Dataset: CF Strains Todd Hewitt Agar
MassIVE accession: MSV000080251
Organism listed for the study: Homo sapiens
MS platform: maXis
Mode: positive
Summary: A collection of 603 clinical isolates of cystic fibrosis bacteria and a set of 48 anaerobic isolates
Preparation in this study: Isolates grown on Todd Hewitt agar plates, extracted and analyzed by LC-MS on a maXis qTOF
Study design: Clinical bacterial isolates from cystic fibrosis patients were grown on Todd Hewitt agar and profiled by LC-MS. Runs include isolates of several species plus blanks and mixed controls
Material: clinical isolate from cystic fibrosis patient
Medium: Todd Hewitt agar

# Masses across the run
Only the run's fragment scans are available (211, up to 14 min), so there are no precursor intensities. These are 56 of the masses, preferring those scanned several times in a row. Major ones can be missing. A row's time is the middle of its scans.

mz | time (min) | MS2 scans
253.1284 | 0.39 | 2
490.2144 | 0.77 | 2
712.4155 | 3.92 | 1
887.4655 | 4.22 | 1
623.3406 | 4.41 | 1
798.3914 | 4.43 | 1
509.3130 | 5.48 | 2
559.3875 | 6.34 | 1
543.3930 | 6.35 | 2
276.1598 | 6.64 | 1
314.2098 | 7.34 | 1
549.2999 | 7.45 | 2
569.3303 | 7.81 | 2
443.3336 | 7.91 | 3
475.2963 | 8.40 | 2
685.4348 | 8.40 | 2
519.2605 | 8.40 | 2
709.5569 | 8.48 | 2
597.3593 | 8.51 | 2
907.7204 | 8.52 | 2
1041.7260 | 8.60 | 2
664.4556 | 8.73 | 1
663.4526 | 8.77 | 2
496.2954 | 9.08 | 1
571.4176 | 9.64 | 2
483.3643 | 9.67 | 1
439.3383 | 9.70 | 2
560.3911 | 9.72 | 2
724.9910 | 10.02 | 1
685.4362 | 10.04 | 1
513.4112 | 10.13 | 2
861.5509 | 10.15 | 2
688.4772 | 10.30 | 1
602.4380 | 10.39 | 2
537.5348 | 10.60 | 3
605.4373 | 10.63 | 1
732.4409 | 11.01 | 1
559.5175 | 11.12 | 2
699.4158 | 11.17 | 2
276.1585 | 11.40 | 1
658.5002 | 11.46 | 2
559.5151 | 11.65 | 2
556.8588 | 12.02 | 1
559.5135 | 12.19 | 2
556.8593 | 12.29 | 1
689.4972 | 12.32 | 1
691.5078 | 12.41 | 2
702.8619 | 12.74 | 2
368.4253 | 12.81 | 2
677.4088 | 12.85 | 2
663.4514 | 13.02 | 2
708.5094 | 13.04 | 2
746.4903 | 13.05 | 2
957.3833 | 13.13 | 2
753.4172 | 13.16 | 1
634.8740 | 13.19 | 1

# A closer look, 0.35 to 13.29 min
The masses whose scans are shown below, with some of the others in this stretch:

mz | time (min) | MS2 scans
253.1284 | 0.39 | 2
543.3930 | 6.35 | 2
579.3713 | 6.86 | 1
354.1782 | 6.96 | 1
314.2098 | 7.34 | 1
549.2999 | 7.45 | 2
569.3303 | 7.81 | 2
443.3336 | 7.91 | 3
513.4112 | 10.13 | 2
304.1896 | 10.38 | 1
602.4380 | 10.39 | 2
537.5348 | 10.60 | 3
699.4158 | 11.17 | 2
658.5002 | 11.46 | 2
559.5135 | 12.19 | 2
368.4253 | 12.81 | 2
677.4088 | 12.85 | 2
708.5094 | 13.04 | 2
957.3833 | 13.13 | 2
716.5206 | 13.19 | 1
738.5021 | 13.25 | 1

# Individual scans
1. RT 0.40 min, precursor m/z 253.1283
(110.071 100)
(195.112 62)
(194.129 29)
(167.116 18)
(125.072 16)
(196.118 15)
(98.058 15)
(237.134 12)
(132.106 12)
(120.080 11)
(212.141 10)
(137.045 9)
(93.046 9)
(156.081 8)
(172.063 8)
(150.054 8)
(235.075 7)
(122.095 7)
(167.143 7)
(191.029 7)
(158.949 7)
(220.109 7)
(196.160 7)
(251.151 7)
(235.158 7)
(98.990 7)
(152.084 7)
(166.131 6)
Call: Ranked ion formulas (unconfirmed): C11H17N4O3+ 0.57. The first would be C11H16N4O3 as [M+H]+. Assuming C11H17N4O3+: assigned ions: 195.112 C10H15N2O2+, 194.129 C10H16N3O+, 150.054 C8H8NO2+, 137.045 C5H5N4O+, 122.095 C8H12N+, 120.080 C8H10N+, 110.071 C5H8N3+.

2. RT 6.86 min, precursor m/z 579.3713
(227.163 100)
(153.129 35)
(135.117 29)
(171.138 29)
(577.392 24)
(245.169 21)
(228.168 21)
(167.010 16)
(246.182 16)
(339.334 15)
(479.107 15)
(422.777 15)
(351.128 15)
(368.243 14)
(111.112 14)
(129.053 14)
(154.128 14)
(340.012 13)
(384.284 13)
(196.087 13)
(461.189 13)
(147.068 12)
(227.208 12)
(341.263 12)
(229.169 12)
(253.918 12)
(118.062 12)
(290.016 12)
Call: By mass alone: 171.138 C10H19O2+, 135.117 C10H15+.

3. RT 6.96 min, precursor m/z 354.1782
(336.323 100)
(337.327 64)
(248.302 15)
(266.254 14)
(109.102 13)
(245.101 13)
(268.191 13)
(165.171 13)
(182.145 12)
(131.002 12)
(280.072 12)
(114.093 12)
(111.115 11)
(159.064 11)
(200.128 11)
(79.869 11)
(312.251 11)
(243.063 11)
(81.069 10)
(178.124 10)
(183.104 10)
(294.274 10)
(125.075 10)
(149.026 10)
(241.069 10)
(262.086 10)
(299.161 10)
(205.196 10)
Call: No annotation.

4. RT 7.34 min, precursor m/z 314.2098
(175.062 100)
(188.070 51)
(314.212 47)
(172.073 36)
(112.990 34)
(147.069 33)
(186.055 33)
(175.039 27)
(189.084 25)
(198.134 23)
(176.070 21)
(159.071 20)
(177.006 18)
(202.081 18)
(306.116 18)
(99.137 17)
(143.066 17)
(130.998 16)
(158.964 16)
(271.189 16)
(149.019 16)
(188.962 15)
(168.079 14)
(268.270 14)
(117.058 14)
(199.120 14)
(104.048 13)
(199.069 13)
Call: Likely formula C20H27NO2 ([M+H]+, ion C20H28NO2+). Some main peaks are unassigned, so the spectrum may be mixed.

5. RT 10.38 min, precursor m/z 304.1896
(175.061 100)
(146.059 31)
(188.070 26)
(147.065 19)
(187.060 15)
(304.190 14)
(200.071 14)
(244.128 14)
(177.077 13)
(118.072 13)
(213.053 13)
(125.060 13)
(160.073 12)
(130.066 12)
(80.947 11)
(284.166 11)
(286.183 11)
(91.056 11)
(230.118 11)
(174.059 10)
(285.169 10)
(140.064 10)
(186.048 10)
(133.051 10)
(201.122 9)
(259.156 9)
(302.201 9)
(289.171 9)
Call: Composition C18H26NO3+; not identified further. Some main peaks are unassigned, so the spectrum may be mixed.

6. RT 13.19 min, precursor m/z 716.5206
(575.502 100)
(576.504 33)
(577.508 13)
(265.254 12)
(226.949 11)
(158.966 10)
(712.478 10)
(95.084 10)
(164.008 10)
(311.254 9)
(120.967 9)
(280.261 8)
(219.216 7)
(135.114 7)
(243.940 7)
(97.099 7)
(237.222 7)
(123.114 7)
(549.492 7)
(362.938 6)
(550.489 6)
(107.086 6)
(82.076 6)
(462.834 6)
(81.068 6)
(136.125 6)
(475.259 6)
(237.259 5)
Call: [M+H]+ of PE 34:2, C39H74NO8P (rule-based lipid annotation). Only the total of carbons and double bonds is known.
Assigned peaks:
m/z 575.502 C37H67O4+ (loss of C2H8NO4P)
m/z 280.261 C18H34NO+
m/z 237.222 C16H29O+
m/z 107.086 C8H11+

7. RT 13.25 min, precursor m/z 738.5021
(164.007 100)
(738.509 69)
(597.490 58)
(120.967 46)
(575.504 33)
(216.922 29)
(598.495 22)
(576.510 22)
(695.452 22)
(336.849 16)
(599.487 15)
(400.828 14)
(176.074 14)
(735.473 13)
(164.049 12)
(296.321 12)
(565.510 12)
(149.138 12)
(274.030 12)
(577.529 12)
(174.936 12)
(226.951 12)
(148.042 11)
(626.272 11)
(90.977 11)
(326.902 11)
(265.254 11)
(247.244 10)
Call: Elutes with scan 6, and together they fit one molecule, C39H74NO8P, as [M+H]+ there and [M+Na]+ here. That would make the ion C39H74NNaO8P+.

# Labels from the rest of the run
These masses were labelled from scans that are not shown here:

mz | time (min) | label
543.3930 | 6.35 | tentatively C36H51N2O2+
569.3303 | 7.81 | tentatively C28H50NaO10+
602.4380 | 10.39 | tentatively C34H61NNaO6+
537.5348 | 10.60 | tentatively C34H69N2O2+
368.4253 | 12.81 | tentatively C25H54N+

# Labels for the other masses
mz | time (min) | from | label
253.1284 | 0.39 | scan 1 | not assigned
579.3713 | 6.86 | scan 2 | not assigned
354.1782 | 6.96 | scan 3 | not assigned
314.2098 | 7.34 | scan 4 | probably C20H27NO2 [M+H]+ (the spectrum may be mixed)
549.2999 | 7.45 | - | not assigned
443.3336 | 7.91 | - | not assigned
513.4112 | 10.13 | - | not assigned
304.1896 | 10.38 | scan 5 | probably C18H26NO3+ (the spectrum may be mixed)
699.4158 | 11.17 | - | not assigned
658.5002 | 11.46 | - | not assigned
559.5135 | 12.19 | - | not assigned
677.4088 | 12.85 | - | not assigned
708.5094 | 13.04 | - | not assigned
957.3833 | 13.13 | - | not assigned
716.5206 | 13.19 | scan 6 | PE 34:2, C39H74NO8P [M+H]+
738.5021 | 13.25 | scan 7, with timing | probably [M+Na]+ of the molecule that gives 716.5206 (PE 34:2)

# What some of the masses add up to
- At 13.19 min, 2 masses probably come from one molecule, PE 34:2 (C39H74NO8P): 716.5206 [M+H]+ and 738.5021 [M+Na]+.